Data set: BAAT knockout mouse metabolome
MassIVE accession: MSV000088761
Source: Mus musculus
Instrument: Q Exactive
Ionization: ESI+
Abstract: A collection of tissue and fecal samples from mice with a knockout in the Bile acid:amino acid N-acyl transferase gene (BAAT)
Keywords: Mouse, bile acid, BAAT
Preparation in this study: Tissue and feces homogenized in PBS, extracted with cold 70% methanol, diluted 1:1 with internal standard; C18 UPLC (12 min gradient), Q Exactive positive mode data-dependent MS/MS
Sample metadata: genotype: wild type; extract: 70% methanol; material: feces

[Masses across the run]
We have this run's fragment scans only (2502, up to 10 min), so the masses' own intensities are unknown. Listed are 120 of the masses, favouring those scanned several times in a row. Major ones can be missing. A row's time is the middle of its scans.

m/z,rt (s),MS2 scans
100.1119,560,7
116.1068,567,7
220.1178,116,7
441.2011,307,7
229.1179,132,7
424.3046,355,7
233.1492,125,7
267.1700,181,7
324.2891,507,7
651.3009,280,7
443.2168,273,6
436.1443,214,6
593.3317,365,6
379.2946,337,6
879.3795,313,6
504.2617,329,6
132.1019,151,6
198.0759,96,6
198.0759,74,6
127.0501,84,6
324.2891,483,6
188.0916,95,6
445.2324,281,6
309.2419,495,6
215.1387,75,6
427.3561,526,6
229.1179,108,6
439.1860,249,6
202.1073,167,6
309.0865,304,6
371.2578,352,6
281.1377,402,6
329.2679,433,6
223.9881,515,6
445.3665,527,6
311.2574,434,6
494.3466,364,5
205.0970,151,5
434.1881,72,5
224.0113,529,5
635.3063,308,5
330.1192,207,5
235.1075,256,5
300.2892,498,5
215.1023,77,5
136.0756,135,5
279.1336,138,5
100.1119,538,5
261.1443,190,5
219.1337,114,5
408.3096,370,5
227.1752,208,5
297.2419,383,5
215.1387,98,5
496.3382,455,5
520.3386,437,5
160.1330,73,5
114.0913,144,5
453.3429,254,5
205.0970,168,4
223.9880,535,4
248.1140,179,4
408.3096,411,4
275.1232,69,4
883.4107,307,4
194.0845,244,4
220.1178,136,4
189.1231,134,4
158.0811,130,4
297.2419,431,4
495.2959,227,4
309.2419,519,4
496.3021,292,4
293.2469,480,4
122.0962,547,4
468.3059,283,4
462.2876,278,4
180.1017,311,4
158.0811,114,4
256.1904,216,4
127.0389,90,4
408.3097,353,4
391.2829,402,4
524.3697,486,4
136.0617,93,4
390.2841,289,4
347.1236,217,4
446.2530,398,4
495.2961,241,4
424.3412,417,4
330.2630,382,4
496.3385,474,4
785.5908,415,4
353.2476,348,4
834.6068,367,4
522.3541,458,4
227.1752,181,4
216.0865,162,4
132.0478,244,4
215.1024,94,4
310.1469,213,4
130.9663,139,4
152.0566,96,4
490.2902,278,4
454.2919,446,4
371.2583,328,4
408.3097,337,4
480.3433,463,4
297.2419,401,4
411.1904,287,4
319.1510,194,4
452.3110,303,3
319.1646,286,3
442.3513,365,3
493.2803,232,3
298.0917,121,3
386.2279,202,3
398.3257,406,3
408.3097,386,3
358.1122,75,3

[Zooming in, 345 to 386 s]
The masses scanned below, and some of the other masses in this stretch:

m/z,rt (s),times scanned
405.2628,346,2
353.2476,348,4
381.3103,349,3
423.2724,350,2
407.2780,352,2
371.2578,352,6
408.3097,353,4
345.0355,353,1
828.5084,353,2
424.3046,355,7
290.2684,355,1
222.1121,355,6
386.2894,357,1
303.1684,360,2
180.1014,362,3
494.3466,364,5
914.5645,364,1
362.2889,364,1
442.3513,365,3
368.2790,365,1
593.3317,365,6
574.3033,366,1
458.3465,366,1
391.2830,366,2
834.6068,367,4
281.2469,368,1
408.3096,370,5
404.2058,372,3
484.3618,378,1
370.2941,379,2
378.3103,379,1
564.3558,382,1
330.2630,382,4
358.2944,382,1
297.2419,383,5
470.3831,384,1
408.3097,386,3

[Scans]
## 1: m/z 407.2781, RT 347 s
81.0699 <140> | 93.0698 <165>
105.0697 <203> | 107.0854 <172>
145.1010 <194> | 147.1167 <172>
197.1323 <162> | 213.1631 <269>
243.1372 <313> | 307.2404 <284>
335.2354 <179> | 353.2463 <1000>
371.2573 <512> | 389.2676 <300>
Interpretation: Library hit: 3-alpha-7-beta-12-keto; C24H38O5; [M+H]+; O=C(O)CCC(C)C1CCC2C3C(O)CC4CC(O)CCC4(C)C3CC(=O)C12C.
Annotated peaks: 81.0699 C6H9+ | 93.0698 C7H9+ | 105.0697 C8H9+ | 107.0854 C8H11+ | 145.1010 C11H13+ | 147.1167 C11H15+ | 197.1323 C15H17+ | 213.1631 C16H21+ | 307.2404 C23H31+ | 335.2354 C24H31O+ | 353.2463 C24H33O2+ (loss of 3 H2O) | 371.2573 C24H35O3+ (loss of 2 H2O) | 389.2676 C24H37O4+ (loss of H2O)

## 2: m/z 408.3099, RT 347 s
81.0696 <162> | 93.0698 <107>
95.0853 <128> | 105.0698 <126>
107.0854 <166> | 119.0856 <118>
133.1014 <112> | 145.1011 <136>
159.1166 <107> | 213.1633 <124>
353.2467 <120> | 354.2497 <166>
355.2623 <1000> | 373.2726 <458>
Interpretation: Ion formula C24H42NO4+; adduct and structure open. Likely class: Steroids and steroid derivatives.
Annotated peaks: 81.0696 C6H9+ | 93.0698 C7H9+ | 95.0853 C7H11+ | 105.0698 C8H9+ | 107.0854 C8H11+ | 119.0856 C9H11+ | 133.1014 C10H13+ | 145.1011 C11H13+ | 159.1166 C12H15+ | 213.1633 C16H21+ | 355.2623 C24H35O2+ (loss of 2 H2O + NH3) | 373.2726 C24H37O3+ (loss of H2O + NH3)
Candidates for C24H38O4 [M+NH4]+, with the chance of each: Apocholic acid, CC(CCC(=O)O)C1CCC2=C3CCC4CC(O)CCC4(C)C3CC(O)C21C: 37% | 7alpha-hydroxy-3-oxo-5beta-cholan-24-oate, CC(CCC(=O)O)C1CCC2C3C(O)CC4CC(=O)CCC4(C)C3CCC12C: 7% | other: 56%

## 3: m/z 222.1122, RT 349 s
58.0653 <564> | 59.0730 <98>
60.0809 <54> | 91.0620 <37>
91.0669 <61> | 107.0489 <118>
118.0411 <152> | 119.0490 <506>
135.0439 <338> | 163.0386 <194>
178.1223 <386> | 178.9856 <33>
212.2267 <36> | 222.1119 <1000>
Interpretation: Ion formula C12H16NO3+; adduct and structure open.
Annotated peaks: 58.0653 C3H8N+ | 60.0809 C3H10N+ | 107.0489 C7H7O+ | 118.0411 C8H6O+• | 119.0490 C8H7O+ | 135.0439 C8H7O2+ (loss of C4H9NO) | 163.0386 C9H7O3+ (loss of C3H9N) | 178.1223 C11H16NO+ (loss of CO2) | 222.1119 C12H16NO3+ precursor

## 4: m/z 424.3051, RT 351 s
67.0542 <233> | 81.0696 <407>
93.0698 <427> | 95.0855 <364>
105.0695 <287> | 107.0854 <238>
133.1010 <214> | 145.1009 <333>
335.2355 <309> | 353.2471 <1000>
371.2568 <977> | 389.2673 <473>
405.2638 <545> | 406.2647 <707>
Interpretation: Comes out with scan 1, and the two masses fit one molecule, C24H38O5, as [M+H]+ there and [M+NH4]+ here. The ion is then C24H42NO5+.
Annotated peaks: 67.0542 C5H7+ | 81.0696 C6H9+ | 93.0698 C7H9+ | 95.0855 C7H11+ | 105.0695 C8H9+ | 107.0854 C8H11+ | 133.1010 C10H13+ | 145.1009 C11H13+ | 335.2355 C24H31O+ | 353.2471 C24H33O2+ | 371.2568 C24H35O3+ (loss of 2 H2O + NH3) | 389.2673 C24H37O4+ (loss of H2O + NH3)
Candidates for C24H38O5 [M+NH4]+, with the chance of each: 3-Dehydrocholic acid, CC(CCC(=O)O)C1CCC2C3C(O)CC4CC(=O)CCC4(C)C3CC(O)C12C: 16% | other: 84%

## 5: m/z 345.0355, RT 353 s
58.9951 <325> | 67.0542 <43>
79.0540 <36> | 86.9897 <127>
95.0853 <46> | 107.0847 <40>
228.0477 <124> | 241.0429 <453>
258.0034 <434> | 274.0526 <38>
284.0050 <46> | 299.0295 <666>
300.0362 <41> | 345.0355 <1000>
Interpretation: Ion C16H13N2O3S2+, likely [M+H]+ of C16H12N2O3S2; structure open.
Annotated peaks: 58.9951 C2H3S+ | 67.0542 C5H7+ | 79.0540 C6H7+ | 86.9897 C3H3OS+ | 228.0477 C13H10NOS+ | 241.0429 C13H9N2OS+ | 258.0034 C13H8NOS2+ (loss of C3H5NO2) | 274.0526 C14H12NO3S+ (loss of C2HNS) | 299.0295 C15H11N2OS2+ (loss of CH2O2) | 345.0355 C16H13N2O3S2+ precursor
Candidates for C16H12N2O3S2 [M+H]+, with the chance of each: COc1ccc2c(ccc3nc(C4=NC(C(=O)O)CS4)sc32)c1 (in silico): 14% | O=C(O)C1CSC(C2=NC3=CC(C=c4cc(O)ccc4=C3)S2)=N1: 3% | other: 83%

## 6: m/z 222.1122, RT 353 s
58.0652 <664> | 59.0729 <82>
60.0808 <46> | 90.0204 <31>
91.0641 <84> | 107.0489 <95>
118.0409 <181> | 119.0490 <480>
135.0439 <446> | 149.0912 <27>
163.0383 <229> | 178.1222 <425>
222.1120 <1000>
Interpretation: Ion formula C12H16NO3+; adduct and structure open.
Annotated peaks: 58.0652 C3H8N+ | 60.0808 C3H10N+ | 107.0489 C7H7O+ | 118.0409 C8H6O+• | 119.0490 C8H7O+ | 135.0439 C8H7O2+ (loss of C4H9NO) | 163.0383 C9H7O3+ (loss of C3H9N) | 178.1222 C11H16NO+ (loss of CO2) | 222.1120 C12H16NO3+ precursor

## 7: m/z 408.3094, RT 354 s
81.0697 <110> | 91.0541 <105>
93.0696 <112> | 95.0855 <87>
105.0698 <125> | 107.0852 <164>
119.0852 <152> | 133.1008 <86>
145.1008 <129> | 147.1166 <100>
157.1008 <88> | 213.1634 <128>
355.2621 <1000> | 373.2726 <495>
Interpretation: Ion formula C24H42NO4+; adduct and structure open. Likely class: Steroids and steroid derivatives.
Annotated peaks: 81.0697 C6H9+ | 91.0541 C7H7+ | 93.0696 C7H9+ | 95.0855 C7H11+ | 105.0698 C8H9+ | 107.0852 C8H11+ | 119.0852 C9H11+ | 133.1008 C10H13+ | 145.1008 C11H13+ | 147.1166 C11H15+ | 157.1008 C12H13+ | 213.1634 C16H21+ | 355.2621 C24H35O2+ (loss of 2 H2O + NH3) | 373.2726 C24H37O3+ (loss of H2O + NH3)
Candidates for C24H38O4 [M+NH4]+, with the chance of each: Apocholic acid, CC(CCC(=O)O)C1CCC2=C3CCC4CC(O)CCC4(C)C3CC(O)C21C: 37% | 7alpha-hydroxy-3-oxo-5beta-cholan-24-oate, CC(CCC(=O)O)C1CCC2C3C(O)CC4CC(=O)CCC4(C)C3CCC12C: 7% | other: 56%

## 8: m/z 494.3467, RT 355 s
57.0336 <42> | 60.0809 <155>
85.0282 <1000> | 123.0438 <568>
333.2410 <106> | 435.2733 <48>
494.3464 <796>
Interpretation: Level 3: CAR 21:4;O2 | C28H47NO6 | [M+H]+.
Annotated peaks: 57.0336 C3H5O+ | 60.0809 C3H10N+ | 85.0282 C4H5O2+ | 123.0438 C7H7O2+ | 333.2410 C21H33O3+ | 435.2733 C25H39O6+ (loss of C3H9N) | 494.3464 C28H48NO6+ precursor

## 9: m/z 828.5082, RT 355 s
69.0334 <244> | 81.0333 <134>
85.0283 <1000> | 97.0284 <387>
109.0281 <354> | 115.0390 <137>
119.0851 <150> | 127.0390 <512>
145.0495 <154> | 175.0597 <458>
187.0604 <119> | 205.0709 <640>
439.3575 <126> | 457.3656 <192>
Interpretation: Ion C43H74NO14+, likely [M+NH4]+ of C43H70O14; structure open.
Annotated peaks: 69.0334 C4H5O+ | 81.0333 C5H5O+ | 85.0283 C4H5O2+ | 97.0284 C5H5O2+ | 109.0281 C6H5O2+ | 115.0390 C5H7O3+ | 119.0851 C9H11+ | 127.0390 C6H7O3+ | 145.0495 C6H9O4+ | 175.0597 C7H11O5+ | 187.0604 C8H11O5+ | 205.0709 C8H13O6+ | 439.3575 C30H47O2+ | 457.3656 C30H49O3+

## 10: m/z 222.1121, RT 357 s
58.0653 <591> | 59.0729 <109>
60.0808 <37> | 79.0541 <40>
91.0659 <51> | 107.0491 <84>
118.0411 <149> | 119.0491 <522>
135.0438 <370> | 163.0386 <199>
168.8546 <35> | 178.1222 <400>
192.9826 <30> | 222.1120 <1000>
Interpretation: Ion formula C12H16NO3+; adduct and structure open.
Annotated peaks: 58.0653 C3H8N+ | 60.0808 C3H10N+ | 79.0541 C6H7+ | 107.0491 C7H7O+ | 118.0411 C8H6O+• | 119.0491 C8H7O+ | 135.0438 C8H7O2+ (loss of C4H9NO) | 163.0386 C9H7O3+ (loss of C3H9N) | 178.1222 C11H16NO+ (loss of CO2) | 222.1120 C12H16NO3+ precursor

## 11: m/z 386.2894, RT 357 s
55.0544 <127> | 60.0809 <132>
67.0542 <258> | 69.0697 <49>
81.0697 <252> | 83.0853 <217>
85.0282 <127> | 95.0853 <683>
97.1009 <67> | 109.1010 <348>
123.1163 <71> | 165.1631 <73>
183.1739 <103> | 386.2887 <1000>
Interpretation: Ion formula C21H40NO5+; adduct and structure open. Likely class: Fatty Acyls.
Annotated peaks: 55.0544 C4H7+ | 60.0809 C3H10N+ | 67.0542 C5H7+ | 69.0697 C5H9+ | 81.0697 C6H9+ | 83.0853 C6H11+ | 85.0282 C4H5O2+ | 95.0853 C7H11+ | 97.1009 C7H13+ | 109.1010 C8H13+ | 123.1163 C9H15+ | 165.1631 C12H21+ | 183.1739 C12H23O+ | 386.2887 C21H40NO5+ precursor

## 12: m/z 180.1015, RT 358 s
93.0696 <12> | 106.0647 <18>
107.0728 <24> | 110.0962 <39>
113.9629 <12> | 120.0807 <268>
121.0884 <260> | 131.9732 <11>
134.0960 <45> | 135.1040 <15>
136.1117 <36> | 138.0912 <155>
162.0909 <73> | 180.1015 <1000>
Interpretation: Ion formula C10H14NO2+; adduct and structure open. Likely class: Pyridines and derivatives.
Annotated peaks: 93.0696 C7H9+ (loss of C3H5NO2) | 106.0647 C7H8N+ (loss of C3H6O2) | 110.0962 C7H12N+ (loss of C3H2O2) | 120.0807 C8H10N+ (loss of C2H4O2) | 121.0884 C8H11N+• | 134.0960 C9H12N+ (loss of CH2O2) | 136.1117 C9H14N+ (loss of CO2) | 138.0912 C8H12NO+ (loss of C2H2O) | 162.0909 C10H12NO+ (loss of H2O) | 180.1015 C10H14NO2+ precursor

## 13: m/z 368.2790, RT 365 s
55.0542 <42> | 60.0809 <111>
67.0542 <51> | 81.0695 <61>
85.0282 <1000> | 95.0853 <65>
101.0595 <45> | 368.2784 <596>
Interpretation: Ion formula C21H38NO4+; adduct and structure open.
Annotated peaks: 55.0542 C4H7+ | 60.0809 C3H10N+ | 67.0542 C5H7+ | 81.0695 C6H9+ | 85.0282 C4H5O2+ | 95.0853 C7H11+ | 101.0595 C5H9O2+ | 368.2784 C21H38NO4+ precursor

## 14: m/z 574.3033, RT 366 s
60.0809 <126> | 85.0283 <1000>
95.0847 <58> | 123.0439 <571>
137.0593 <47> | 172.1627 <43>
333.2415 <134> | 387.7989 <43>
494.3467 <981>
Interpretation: Ion C28H48NO9S+, likely [M+H]+ of C28H47NO9S; structure open.
Annotated peaks: 60.0809 C3H10N+ | 85.0283 C4H5O2+ | 95.0847 C7H11+ | 123.0439 C7H7O2+ | 137.0593 C8H9O2+ | 333.2415 C21H33O3+ | 494.3467 C28H48NO6+ (loss of SO3)
Candidates for C28H47NO9S [M+H]+, with the chance of each: C[N+](C)(C)CC(CC(=O)[O-])OC(=O)CCCCCCCCCCCCCCc1cc(O)cc(OS(=O)(=O)O)c1 (in silico): 22% | other: 78%

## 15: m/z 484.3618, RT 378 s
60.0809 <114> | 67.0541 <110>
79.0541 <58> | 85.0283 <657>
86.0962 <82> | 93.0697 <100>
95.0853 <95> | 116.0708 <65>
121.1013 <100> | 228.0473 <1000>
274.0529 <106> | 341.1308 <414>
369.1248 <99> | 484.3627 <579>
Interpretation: acylcarnitine; CAR 20:2;O2; C27H49NO6; [M+H]+.
Annotated peaks: 60.0809 C3H10N+ | 67.0541 C5H7+ | 79.0541 C6H7+ | 85.0283 C4H5O2+ | 86.0962 C5H12N+ | 93.0697 C7H9+ | 95.0853 C7H11+ | 116.0708 C5H10NO2+ | 121.1013 C9H13+ | 484.3627 C27H50NO6+ precursor

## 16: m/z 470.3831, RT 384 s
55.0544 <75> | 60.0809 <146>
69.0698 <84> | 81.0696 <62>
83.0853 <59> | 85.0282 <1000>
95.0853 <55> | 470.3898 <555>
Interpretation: Fragments are those of a acylcarnitine. Mass fits CAR 20:1;O, C27H51NO5, as [M+H]+. The places of the oxygens and of any double bond are not determined.
Annotated peaks: 55.0544 C4H7+ | 60.0809 C3H10N+ | 69.0698 C5H9+ | 81.0696 C6H9+ | 83.0853 C6H11+ | 85.0282 C4H5O2+ | 95.0853 C7H11+

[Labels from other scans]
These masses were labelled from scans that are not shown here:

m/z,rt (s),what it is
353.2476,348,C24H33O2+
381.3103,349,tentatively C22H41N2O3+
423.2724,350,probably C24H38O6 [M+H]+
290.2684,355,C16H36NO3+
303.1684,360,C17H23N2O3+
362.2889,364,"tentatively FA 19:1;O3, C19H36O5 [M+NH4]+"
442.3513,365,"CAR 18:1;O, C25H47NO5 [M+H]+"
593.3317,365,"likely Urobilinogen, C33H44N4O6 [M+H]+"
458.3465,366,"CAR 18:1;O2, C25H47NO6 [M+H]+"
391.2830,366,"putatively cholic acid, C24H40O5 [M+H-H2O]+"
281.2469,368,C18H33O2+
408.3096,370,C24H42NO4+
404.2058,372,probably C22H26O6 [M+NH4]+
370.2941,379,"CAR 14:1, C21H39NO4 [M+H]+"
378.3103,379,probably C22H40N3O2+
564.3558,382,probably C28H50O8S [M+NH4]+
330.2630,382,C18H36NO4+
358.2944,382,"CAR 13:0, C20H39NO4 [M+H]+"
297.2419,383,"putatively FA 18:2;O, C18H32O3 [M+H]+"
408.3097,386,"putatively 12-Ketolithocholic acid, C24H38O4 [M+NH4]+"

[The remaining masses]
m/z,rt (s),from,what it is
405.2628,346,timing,probably [M+H-H2O]+ of the molecule that gives 423.2724 (C24H38O6)
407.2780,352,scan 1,"putatively 3-alpha-7-beta-12-keto, C24H38O5 [M+H]+"
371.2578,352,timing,probably [M+H-2H2O]+ of the molecule that gives 407.2780 (putatively 3-alpha-7-beta-12-keto)
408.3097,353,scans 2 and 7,C24H42NO4+
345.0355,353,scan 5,probably C16H12N2O3S2 [M+H]+
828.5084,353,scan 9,probably C43H70O14 [M+NH4]+
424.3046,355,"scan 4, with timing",probably [M+NH4]+ of the molecule that gives 407.2780 (putatively 3-alpha-7-beta-12-keto)
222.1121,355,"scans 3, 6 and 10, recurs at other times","C12H16NO3+ (perhaps background, or a peak's tail)"
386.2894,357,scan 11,C21H40NO5+
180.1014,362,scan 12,C10H14NO2+
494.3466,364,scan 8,"CAR 21:4;O2, C28H47NO6 [M+H]+"
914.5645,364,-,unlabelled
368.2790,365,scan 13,C21H38NO4+
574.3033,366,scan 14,probably C28H47NO9S [M+H]+
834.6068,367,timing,probably [2M+NH4]+ of the molecule that gives 391.2830 (putatively cholic acid)
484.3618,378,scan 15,"CAR 20:2;O2, C27H49NO6 [M+H]+"
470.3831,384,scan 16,"CAR 20:1;O, C27H51NO5 [M+H]+"

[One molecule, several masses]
- At 350 s, 2 masses probably come from one molecule, C24H38O6: 423.2724 [M+H]+ and 405.2628 [M+H-H2O]+.
- At 352 s, 3 masses probably come from one molecule, putatively 3-alpha-7-beta-12-keto (C24H38O5): 407.2780 [M+H]+, 424.3046 [M+NH4]+ and 371.2578 [M+H-2H2O]+.
- At 366 s, 2 masses probably come from one molecule, putatively cholic acid (C24H40O5): 391.2830 [M+H-H2O]+ and 834.6068 [2M+NH4]+.